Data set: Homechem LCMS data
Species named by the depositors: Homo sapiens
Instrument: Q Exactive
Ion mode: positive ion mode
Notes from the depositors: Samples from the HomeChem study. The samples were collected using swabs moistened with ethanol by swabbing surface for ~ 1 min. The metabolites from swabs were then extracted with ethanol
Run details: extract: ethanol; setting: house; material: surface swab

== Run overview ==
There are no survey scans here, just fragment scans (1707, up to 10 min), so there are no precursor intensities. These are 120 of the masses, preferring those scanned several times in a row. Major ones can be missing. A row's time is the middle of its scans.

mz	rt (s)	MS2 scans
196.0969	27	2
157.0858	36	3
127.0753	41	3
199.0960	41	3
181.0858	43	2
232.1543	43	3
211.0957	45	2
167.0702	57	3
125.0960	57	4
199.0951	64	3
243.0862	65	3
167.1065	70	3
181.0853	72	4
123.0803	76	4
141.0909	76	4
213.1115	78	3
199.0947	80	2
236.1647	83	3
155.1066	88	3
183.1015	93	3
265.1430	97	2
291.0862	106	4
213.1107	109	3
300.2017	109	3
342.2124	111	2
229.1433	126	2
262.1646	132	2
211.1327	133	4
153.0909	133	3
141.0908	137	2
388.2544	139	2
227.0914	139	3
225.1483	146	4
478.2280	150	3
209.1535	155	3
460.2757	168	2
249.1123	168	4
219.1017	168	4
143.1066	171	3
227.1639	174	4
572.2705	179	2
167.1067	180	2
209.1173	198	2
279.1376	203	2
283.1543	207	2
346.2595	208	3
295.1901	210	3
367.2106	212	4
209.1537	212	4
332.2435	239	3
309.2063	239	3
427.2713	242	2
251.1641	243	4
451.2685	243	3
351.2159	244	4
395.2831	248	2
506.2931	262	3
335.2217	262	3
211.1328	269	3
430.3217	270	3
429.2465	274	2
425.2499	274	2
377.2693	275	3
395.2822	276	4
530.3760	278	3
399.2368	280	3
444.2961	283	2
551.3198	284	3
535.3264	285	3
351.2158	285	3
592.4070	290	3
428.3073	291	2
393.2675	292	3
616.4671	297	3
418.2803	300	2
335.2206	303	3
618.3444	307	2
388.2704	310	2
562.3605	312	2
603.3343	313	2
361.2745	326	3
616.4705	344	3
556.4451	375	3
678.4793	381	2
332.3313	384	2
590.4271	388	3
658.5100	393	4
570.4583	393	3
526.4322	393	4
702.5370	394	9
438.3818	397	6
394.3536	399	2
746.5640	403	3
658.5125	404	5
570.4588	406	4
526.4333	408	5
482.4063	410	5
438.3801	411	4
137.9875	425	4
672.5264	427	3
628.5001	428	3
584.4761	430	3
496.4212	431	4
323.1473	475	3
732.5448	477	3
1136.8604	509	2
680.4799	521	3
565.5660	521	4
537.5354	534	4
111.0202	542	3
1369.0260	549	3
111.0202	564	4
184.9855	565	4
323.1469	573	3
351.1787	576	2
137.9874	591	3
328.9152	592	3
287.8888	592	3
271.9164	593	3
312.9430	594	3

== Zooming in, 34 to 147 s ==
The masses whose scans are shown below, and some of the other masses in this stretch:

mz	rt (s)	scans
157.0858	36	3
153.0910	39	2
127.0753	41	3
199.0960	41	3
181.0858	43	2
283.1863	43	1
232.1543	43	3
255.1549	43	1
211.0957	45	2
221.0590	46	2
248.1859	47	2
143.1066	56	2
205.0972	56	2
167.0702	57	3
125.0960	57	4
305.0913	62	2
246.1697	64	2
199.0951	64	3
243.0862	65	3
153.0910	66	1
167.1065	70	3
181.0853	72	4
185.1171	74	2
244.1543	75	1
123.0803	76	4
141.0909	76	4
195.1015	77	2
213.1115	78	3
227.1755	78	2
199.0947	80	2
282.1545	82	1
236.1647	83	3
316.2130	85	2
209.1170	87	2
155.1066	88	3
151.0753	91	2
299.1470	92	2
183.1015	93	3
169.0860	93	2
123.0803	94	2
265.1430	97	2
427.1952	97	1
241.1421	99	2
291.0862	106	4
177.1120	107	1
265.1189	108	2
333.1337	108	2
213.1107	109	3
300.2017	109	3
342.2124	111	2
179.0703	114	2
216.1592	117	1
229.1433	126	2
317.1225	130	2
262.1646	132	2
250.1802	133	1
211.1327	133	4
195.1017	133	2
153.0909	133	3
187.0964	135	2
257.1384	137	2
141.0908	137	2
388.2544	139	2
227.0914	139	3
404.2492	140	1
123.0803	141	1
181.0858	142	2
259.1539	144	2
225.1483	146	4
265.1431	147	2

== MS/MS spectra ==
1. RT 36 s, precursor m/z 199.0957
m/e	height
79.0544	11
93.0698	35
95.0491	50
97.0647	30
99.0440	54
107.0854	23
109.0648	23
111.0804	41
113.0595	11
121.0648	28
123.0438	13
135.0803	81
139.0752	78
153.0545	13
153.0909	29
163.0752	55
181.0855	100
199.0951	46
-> Likely formula C10H14O4 ([M+H]+, ion C10H15O4+). Estimated probability 0.87.
Peak assignments:
79.0544 = C6H7+
93.0698 = C7H9+
95.0491 = C6H7O+
97.0647 = C6H9O+
99.0440 = C5H7O2+
107.0854 = C8H11+
109.0648 = C7H9O+
111.0804 = C7H11O+
113.0595 = C6H9O2+
121.0648 = C8H9O+
123.0438 = C7H7O2+
135.0803 = C9H11O+
139.0752 = C8H11O2+
153.0545 = C8H9O3+
153.0909 = C9H13O2+
163.0752 = C10H11O2+
181.0855 = C10H13O3+
199.0951 = C10H15O4+ precursor

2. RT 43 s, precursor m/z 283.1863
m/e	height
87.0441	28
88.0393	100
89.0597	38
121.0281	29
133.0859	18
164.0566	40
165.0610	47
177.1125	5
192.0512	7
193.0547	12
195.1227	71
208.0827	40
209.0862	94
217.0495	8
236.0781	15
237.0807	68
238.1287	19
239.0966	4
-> Likely formula C11H23NO6 ([M+NH4]+, ion C11H27N2O6+).

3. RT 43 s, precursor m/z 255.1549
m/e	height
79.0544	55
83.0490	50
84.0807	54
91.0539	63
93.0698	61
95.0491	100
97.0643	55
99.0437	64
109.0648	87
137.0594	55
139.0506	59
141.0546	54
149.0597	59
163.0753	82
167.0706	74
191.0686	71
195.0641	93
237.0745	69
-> The ion is C9H23N2O6+. This ion alone may not settle the call. Estimated probability 0.90.
Peak assignments:
79.0544 = C6H7+
83.0490 = C5H7O+
84.0807 = C5H10N+
91.0539 = C7H7+
93.0698 = C7H9+
95.0491 = C6H7O+
97.0643 = C6H9O+
99.0437 = C5H7O2+
109.0648 = C7H9O+
137.0594 = C8H9O2+
139.0506 = C6H7N2O2+
141.0546 = C7H9O3+

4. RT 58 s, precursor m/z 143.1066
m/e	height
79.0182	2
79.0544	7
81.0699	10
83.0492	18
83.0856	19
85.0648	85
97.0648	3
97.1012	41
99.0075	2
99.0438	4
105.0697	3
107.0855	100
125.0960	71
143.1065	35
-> Likely formula C8H14O2 ([M+H]+, ion C8H15O2+). Estimated probability 0.80.
Peak assignments:
79.0544 = C6H7+
81.0699 = C6H9+
83.0492 = C5H7O+
83.0856 = C6H11+
85.0648 = C5H9O+
97.1012 = C7H13+
107.0855 = C8H11+
125.0960 = C8H13O+
143.1065 = C8H15O2+ precursor

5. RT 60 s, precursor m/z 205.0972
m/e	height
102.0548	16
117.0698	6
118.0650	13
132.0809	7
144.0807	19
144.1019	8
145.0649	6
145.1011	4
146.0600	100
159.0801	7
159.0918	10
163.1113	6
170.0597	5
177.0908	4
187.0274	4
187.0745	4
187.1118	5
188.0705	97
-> [M+H]+ of C11H12N2O2. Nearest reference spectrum Tryptophan, NC(Cc1c[nH]c2ccccc12)C(=O)O; the fit is partial, so an isomer is as likely. Alternative with the same formula: O=C(O)CNCc1c[nH]c2ccccc12. Compound class: Organoheterocyclic compounds > Indoles and derivatives.
Peak assignments:
117.0698 = C9H9+
118.0650 = C8H8N+
132.0809 = C9H10N+
144.0807 = C10H10N+
146.0600 = C9H8NO+
159.0918 = C10H11N2+
170.0597 = C11H8NO+
188.0705 = C11H10NO2+

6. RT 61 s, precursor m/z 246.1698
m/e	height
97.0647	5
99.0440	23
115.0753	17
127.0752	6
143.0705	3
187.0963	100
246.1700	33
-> Best ion formula, uncertain: C12H24NO4+. Estimated probability 0.90. Likely class: Organonitrogen compounds.
Peak assignments:
97.0647 = C6H9O+
99.0440 = C5H7O2+
115.0753 = C6H11O2+
127.0752 = C7H11O2+
187.0963 = C9H15O4+
246.1700 = C12H24NO4+ precursor

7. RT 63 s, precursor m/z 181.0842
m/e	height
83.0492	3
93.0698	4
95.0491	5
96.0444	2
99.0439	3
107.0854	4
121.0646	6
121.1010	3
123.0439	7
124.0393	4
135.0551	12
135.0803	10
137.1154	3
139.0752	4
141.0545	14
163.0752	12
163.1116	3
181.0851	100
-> The ion is C10H13O3+. Estimated probability 0.91.
Peak assignments:
83.0492 = C5H7O+
93.0698 = C7H9+
95.0491 = C6H7O+
99.0439 = C5H7O2+
107.0854 = C8H11+
121.0646 = C8H9O+
123.0439 = C7H7O2+
135.0803 = C9H11O+
139.0752 = C8H11O2+
141.0545 = C7H9O3+
163.0752 = C10H11O2+
181.0851 = C10H13O3+ precursor

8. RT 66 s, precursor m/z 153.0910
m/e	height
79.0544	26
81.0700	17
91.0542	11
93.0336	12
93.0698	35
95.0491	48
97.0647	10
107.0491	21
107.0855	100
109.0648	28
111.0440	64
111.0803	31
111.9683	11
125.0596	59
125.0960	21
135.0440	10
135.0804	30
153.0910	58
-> The ion is C9H13O2+. Estimated probability 1.00.
Peak assignments:
79.0544 = C6H7+
81.0700 = C6H9+
91.0542 = C7H7+
93.0336 = C6H5O+
93.0698 = C7H9+
95.0491 = C6H7O+
97.0647 = C6H9O+
107.0491 = C7H7O+
107.0855 = C8H11+
109.0648 = C7H9O+
111.0440 = C6H7O2+
111.0803 = C7H11O+
125.0596 = C7H9O2+
125.0960 = C8H13O+
135.0804 = C9H11O+
153.0910 = C9H13O2+ precursor

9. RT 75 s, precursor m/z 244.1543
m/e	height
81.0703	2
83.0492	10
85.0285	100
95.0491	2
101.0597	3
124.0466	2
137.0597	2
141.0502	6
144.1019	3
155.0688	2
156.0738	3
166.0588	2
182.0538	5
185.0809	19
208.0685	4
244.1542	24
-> [M+H]+ of CAR 5:1, C12H21NO4 (rule-based lipid annotation). Double-bond position and branching are not determined.
Peak assignments:
83.0492 = C5H7O+
85.0285 = C4H5O2+
185.0809 = C9H13O4+
244.1542 = C12H22NO4+ precursor

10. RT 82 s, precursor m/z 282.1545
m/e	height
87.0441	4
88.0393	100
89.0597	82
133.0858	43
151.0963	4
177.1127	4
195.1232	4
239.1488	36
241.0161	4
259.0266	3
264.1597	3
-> The ion is C11H24NO7+. Estimated probability 1.00. Likely class: Carboxylic acids and derivatives.
Peak assignments:
88.0393 = C3H6NO2+
89.0597 = C4H9O2+
133.0858 = C6H13O3+
239.1488 = C10H23O6+

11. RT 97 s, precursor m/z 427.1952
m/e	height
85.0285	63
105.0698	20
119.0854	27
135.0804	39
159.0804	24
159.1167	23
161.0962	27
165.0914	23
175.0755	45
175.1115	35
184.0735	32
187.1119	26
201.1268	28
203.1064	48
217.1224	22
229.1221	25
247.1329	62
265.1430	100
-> Mass differences fit C6H10O5 to 265.1430, C6H12O6 to 247.1329. Fragments with one fitting formula: 165.0914 C10H13O2+, 159.1167 C12H15+, 135.0804 C9H11O+, 119.0854 C9H11+, 105.0698 C8H9+, 85.0285 C4H5O2+. Ranked ion formulas (unconfirmed): C21H31O9+, score 0.32.

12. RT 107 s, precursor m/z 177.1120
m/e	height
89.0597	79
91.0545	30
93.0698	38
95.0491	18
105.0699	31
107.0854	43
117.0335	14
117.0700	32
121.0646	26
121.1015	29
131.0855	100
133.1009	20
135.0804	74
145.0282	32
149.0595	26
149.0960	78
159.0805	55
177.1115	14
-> The ion is C8H17O4+.

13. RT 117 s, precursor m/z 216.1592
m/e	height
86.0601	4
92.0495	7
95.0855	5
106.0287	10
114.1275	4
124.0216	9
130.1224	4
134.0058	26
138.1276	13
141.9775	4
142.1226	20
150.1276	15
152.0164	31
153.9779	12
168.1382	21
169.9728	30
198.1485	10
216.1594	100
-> Best ion formula, uncertain: C11H22NO3+.

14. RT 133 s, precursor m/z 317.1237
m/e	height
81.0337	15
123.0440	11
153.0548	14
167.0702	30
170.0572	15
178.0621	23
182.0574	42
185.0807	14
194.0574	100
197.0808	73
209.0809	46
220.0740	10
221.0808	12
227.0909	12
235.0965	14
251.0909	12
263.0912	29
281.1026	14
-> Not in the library, but it fragments like 2-[(3,4,5-trihydroxyoxan-2-yl)oxymethyl]-6-(3,4,5-trimethoxyphenoxy)oxane-3,4,5-triol (COc1cc(OC2OC(COC3OCC(O)C(O)C3O)C(O)C(O)C2O)cc(OC)c1OC) offset by -162.0528 = -C6H10O5. Likely C14H20O8, observed as [M+H]+. The formula is firmer than the structure.
Peak assignments:
81.0337 = C5H5O+
153.0548 = C8H9O3+
167.0702 = C9H11O3+
170.0572 = C8H10O4+•
178.0621 = C10H10O3+•
182.0574 = C9H10O4+•
185.0807 = C9H13O4+
194.0574 = C10H10O4+•
197.0808 = C10H13O4+
209.0809 = C11H13O4+
221.0808 = C12H13O4+
227.0909 = C11H15O5+
235.0965 = C13H15O4+
251.0909 = C13H15O5+
263.0912 = C14H15O5+
281.1026 = C14H17O6+

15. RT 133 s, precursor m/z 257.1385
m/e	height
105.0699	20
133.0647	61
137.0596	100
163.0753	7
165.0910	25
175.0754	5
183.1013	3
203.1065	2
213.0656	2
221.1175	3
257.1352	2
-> The ion is C13H21O5+. Estimated probability 1.00. Likely class: Phenol ethers.
Peak assignments:
105.0699 = C8H9+
133.0647 = C9H9O+
137.0596 = C8H9O2+
163.0753 = C10H11O2+
165.0910 = C10H13O2+
175.0754 = C11H11O2+

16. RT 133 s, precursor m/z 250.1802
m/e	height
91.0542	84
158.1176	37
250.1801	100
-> Likely formula C15H24NO2 ([M]+, ion C15H24NO2+). Estimated probability 0.91.
Peak assignments:
91.0542 = C7H7+
158.1176 = C8H16NO2+
250.1801 = C15H24NO2+ precursor
Candidates, with the chance of each:
C[N+](C)(CCCCCC(=O)O)Cc1ccccc1 as [M]+ (in silico), p=0.21
8-(benzylamino)octanoic acid, O=C(O)CCCCCCCNCc1ccccc1 as [M+H]+, p=0.03
none of these, p=0.76

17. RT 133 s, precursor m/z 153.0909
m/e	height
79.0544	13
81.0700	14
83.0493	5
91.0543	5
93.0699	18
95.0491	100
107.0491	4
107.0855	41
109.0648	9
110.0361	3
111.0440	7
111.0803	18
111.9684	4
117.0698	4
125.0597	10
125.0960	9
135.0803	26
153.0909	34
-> The ion is C9H13O2+. Estimated probability 1.00.
Peak assignments:
79.0544 = C6H7+
81.0700 = C6H9+
83.0493 = C5H7O+
91.0543 = C7H7+
93.0699 = C7H9+
95.0491 = C6H7O+
107.0855 = C8H11+
109.0648 = C7H9O+
111.0440 = C6H7O2+
111.0803 = C7H11O+
125.0597 = C7H9O2+
125.0960 = C8H13O+
135.0803 = C9H11O+
153.0909 = C9H13O2+ precursor

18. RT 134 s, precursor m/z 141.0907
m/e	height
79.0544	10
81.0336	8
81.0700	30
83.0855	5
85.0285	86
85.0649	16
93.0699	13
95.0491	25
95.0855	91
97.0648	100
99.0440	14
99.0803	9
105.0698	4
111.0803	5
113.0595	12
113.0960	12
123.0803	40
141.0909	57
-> The ion is C8H13O2+. Estimated probability 1.00.
Peak assignments:
79.0544 = C6H7+
81.0336 = C5H5O+
81.0700 = C6H9+
83.0855 = C6H11+
85.0285 = C4H5O2+
85.0649 = C5H9O+
93.0699 = C7H9+
95.0491 = C6H7O+
95.0855 = C7H11+
97.0648 = C6H9O+
99.0440 = C5H7O2+
99.0803 = C6H11O+
111.0803 = C7H11O+
113.0595 = C6H9O2+
113.0960 = C7H13O+
123.0803 = C8H11O+
141.0909 = C8H13O2+ precursor
Candidates, with the chance of each:
3-(oxan-2-yl)propanoic acid, O=C(O)CCC1CCCCO1 as [M+H-H2O]+, p=0.11
Dimedone, CC1(C)CC(=O)CC(=O)C1 as [M+H]+, p=0.10
5-(1-hydroxy-2-methylpropyl)oxolan-2-one, CC(C)C(O)C1CCC(=O)O1 as [M+H-H2O]+, p=0.06
none of these, p=0.73

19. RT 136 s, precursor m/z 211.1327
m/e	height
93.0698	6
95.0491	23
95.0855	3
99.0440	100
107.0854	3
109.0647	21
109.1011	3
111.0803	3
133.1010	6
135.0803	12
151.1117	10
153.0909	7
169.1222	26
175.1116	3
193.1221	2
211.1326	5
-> The ion is C12H19O3+. Estimated probability 1.00.
Peak assignments:
93.0698 = C7H9+
95.0491 = C6H7O+
99.0440 = C5H7O2+
109.0647 = C7H9O+
133.1010 = C10H13+
135.0803 = C9H11O+
151.1117 = C10H15O+
153.0909 = C9H13O2+
169.1222 = C10H17O2+
211.1326 = C12H19O3+ precursor

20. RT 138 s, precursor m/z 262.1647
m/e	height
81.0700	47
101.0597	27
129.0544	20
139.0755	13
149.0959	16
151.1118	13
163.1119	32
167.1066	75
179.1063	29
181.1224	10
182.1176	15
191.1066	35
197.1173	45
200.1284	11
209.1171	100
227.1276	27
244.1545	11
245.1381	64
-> The ion is C12H24NO5+. Estimated probability 1.00.
Peak assignments:
81.0700 = C6H9+
101.0597 = C5H9O2+
129.0544 = C6H9O3+
139.0755 = C8H11O2+
149.0959 = C10H13O+
151.1118 = C10H15O+
163.1119 = C11H15O+
167.1066 = C10H15O2+
179.1063 = C11H15O2+
181.1224 = C11H17O2+
182.1176 = C10H16NO2+
191.1066 = C12H15O2+
197.1173 = C11H17O3+
200.1284 = C10H18NO3+
209.1171 = C12H17O3+
227.1276 = C12H19O4+
244.1545 = C12H22NO4+
245.1381 = C12H21O5+

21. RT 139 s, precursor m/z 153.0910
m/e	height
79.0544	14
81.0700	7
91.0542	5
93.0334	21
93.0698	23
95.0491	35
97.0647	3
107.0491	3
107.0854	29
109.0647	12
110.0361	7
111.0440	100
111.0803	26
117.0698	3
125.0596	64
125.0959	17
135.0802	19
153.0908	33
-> The ion is C9H13O2+. Estimated probability 1.00.
Peak assignments:
79.0544 = C6H7+
81.0700 = C6H9+
91.0542 = C7H7+
93.0334 = C6H5O+
93.0698 = C7H9+
95.0491 = C6H7O+
107.0854 = C8H11+
109.0647 = C7H9O+
111.0440 = C6H7O2+
111.0803 = C7H11O+
125.0596 = C7H9O2+
125.0959 = C8H13O+
135.0802 = C9H11O+
153.0908 = C9H13O2+ precursor

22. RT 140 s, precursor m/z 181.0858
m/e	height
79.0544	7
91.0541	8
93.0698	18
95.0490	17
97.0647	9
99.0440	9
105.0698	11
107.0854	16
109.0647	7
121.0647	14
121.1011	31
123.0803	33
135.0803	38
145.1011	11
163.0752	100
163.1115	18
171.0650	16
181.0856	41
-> The ion is C10H13O3+. Estimated probability 1.00.
Peak assignments:
79.0544 = C6H7+
91.0541 = C7H7+
93.0698 = C7H9+
95.0490 = C6H7O+
97.0647 = C6H9O+
99.0440 = C5H7O2+
105.0698 = C8H9+
107.0854 = C8H11+
109.0647 = C7H9O+
121.0647 = C8H9O+
123.0803 = C8H11O+
135.0803 = C9H11O+
163.0752 = C10H11O2+
181.0856 = C10H13O3+ precursor

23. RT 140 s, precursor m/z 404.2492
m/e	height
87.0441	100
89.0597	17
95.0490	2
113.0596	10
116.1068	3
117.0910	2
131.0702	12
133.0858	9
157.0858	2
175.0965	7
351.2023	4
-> The ion is C16H38NO10+. This ion alone may not settle the call. Estimated probability 0.92.
Peak assignments:
87.0441 = C4H7O2+
89.0597 = C4H9O2+
113.0596 = C6H9O2+
131.0702 = C6H11O3+
133.0858 = C6H13O3+
175.0965 = C8H15O4+
351.2023 = C16H31O8+

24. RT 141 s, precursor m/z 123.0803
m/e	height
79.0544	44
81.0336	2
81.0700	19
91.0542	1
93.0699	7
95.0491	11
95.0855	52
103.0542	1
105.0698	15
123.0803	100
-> The ion is C8H11O+. Estimated probability 1.00.
Peak assignments:
79.0544 = C6H7+
81.0700 = C6H9+
93.0699 = C7H9+
95.0491 = C6H7O+
95.0855 = C7H11+
105.0698 = C8H9+
123.0803 = C8H11O+ precursor

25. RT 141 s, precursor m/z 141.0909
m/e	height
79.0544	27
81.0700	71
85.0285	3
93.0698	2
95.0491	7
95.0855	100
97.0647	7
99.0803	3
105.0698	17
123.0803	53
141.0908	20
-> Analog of Terrein (CC=CC1=CC(=O)C(O)C1O); mass difference -13.9793, +H2 -O. That gives C8H12O2 ([M+H]+). Probably a carbonyl reduced to CH2; the site is not known.
Peak assignments:
79.0544 = C6H7+
81.0700 = C6H9+
93.0698 = C7H9+
95.0491 = C6H7O+
95.0855 = C7H11+
97.0647 = C6H9O+
105.0698 = C8H9+
123.0803 = C8H11O+
141.0908 = C8H13O2+ precursor

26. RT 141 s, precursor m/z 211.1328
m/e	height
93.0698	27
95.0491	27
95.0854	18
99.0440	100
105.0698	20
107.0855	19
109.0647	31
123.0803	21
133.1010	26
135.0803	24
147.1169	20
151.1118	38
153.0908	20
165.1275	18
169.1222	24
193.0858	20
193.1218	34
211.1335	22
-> The ion is C12H19O3+. Estimated probability 1.00.
Peak assignments:
93.0698 = C7H9+
95.0491 = C6H7O+
95.0854 = C7H11+
99.0440 = C5H7O2+
105.0698 = C8H9+
107.0855 = C8H11+
109.0647 = C7H9O+
123.0803 = C8H11O+
133.1010 = C10H13+
135.0803 = C9H11O+
147.1169 = C11H15+
151.1118 = C10H15O+
153.0908 = C9H13O2+
165.1275 = C11H17O+
169.1222 = C10H17O2+
193.1218 = C12H17O2+
211.1335 = C12H19O3+ precursor

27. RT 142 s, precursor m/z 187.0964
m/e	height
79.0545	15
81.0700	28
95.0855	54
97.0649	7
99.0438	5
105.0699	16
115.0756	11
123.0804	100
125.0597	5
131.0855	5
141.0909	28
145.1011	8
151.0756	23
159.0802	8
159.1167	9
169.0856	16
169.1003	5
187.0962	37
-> Likely formula C9H14O4 ([M+H]+, ion C9H15O4+). Estimated probability 0.86.
Peak assignments:
79.0545 = C6H7+
81.0700 = C6H9+
95.0855 = C7H11+
97.0649 = C6H9O+
99.0438 = C5H7O2+
105.0699 = C8H9+
115.0756 = C6H11O2+
123.0804 = C8H11O+
125.0597 = C7H9O2+
141.0909 = C8H13O2+
151.0756 = C9H11O2+
169.0856 = C9H13O3+
187.0962 = C9H15O4+ precursor

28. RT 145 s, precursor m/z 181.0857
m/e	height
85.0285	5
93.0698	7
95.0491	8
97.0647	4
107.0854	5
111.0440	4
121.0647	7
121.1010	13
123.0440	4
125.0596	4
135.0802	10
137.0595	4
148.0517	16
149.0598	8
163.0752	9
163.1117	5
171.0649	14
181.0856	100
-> The ion is C10H13O3+. Estimated probability 1.00.
Peak assignments:
85.0285 = C4H5O2+
93.0698 = C7H9+
95.0491 = C6H7O+
97.0647 = C6H9O+
107.0854 = C8H11+
111.0440 = C6H7O2+
121.0647 = C8H9O+
123.0440 = C7H7O2+
125.0596 = C7H9O2+
135.0802 = C9H11O+
137.0595 = C8H9O2+
148.0517 = C9H8O2+•
149.0598 = C9H9O2+
163.0752 = C10H11O2+
181.0856 = C10H13O3+ precursor

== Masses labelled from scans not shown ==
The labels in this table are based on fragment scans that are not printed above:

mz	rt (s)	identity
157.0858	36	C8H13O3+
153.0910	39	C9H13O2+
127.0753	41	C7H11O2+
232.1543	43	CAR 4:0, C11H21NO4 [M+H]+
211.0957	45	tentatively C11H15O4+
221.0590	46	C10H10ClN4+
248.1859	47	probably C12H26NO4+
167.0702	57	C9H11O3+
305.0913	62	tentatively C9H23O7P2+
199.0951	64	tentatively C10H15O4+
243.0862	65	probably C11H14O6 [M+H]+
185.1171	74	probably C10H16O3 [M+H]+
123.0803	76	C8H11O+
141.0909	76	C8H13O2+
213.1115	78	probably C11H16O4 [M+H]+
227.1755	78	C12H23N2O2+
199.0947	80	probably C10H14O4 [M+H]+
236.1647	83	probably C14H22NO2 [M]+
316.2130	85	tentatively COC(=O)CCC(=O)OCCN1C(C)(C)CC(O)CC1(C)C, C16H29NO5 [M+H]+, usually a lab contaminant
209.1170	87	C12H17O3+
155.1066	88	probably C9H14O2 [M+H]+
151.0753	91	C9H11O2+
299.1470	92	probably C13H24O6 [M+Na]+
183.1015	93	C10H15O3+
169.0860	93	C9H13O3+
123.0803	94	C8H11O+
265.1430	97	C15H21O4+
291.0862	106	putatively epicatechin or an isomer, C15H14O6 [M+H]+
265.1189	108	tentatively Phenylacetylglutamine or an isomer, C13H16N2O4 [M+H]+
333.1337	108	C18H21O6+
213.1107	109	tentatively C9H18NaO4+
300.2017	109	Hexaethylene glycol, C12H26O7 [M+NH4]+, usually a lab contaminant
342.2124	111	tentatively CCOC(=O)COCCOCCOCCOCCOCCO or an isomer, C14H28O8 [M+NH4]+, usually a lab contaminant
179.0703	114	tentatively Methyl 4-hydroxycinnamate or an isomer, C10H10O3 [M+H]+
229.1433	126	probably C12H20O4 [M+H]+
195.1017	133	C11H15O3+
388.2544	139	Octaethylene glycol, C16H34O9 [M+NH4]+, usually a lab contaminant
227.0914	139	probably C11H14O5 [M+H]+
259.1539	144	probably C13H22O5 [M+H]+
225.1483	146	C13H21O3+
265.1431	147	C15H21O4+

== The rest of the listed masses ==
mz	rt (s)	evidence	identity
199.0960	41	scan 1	probably C10H14O4 [M+H]+
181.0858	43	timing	probably [M+H-H2O]+ of the molecule that gives 199.0960 (C10H14O4)
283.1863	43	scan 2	probably C11H23NO6 [M+NH4]+
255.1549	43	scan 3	probably C9H23N2O6+
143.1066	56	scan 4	probably C8H14O2 [M+H]+
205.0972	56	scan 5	tentatively Tryptophan or an isomer, C11H12N2O2 [M+H]+
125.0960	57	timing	probably [M+H-H2O]+ of the molecule that gives 143.1066 (C8H14O2)
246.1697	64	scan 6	tentatively C12H24NO4+
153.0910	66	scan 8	C9H13O2+
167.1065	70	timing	probably [M+H-H2O]+ of the molecule that gives 185.1171 (C10H16O3)
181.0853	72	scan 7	C10H13O3+
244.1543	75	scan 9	CAR 5:1, C12H21NO4 [M+H]+
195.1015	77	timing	probably [M+H-H2O]+ of the molecule that gives 213.1115 (C11H16O4)
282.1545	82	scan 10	C11H24NO7+
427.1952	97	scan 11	not assigned
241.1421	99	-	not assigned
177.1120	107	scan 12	probably C8H17O4+
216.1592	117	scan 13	tentatively C11H22NO3+
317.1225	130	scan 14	probably C14H20O8 [M+H]+
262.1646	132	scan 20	C12H24NO5+
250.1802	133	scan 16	probably C15H24NO2 [M]+
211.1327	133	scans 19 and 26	C12H19O3+
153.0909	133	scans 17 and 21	C9H13O2+
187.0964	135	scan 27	probably C9H14O4 [M+H]+
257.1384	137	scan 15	C13H21O5+
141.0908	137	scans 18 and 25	probably C8H12O2 [M+H]+
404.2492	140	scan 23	probably C16H38NO10+
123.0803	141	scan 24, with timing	probably [M+H-H2O]+ of the molecule that gives 141.0908 (C8H12O2)
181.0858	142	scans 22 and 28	C10H13O3+

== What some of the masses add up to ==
- At 41 s, 2 masses probably come from one molecule, C10H14O4: 199.0960 [M+H]+ and 181.0858 [M+H-H2O]+.
- At 56 s, 2 masses probably come from one molecule, C8H14O2: 143.1066 [M+H]+ and 125.0960 [M+H-H2O]+.
- At 74 s, 2 masses probably come from one molecule, C10H16O3: 185.1171 [M+H]+ and 167.1065 [M+H-H2O]+.
- At 78 s, 2 masses probably come from one molecule, C11H16O4: 213.1115 [M+H]+ and 195.1015 [M+H-H2O]+.
- At 137 s, 2 masses probably come from one molecule, C8H12O2: 141.0908 [M+H]+ and 123.0803 [M+H-H2O]+.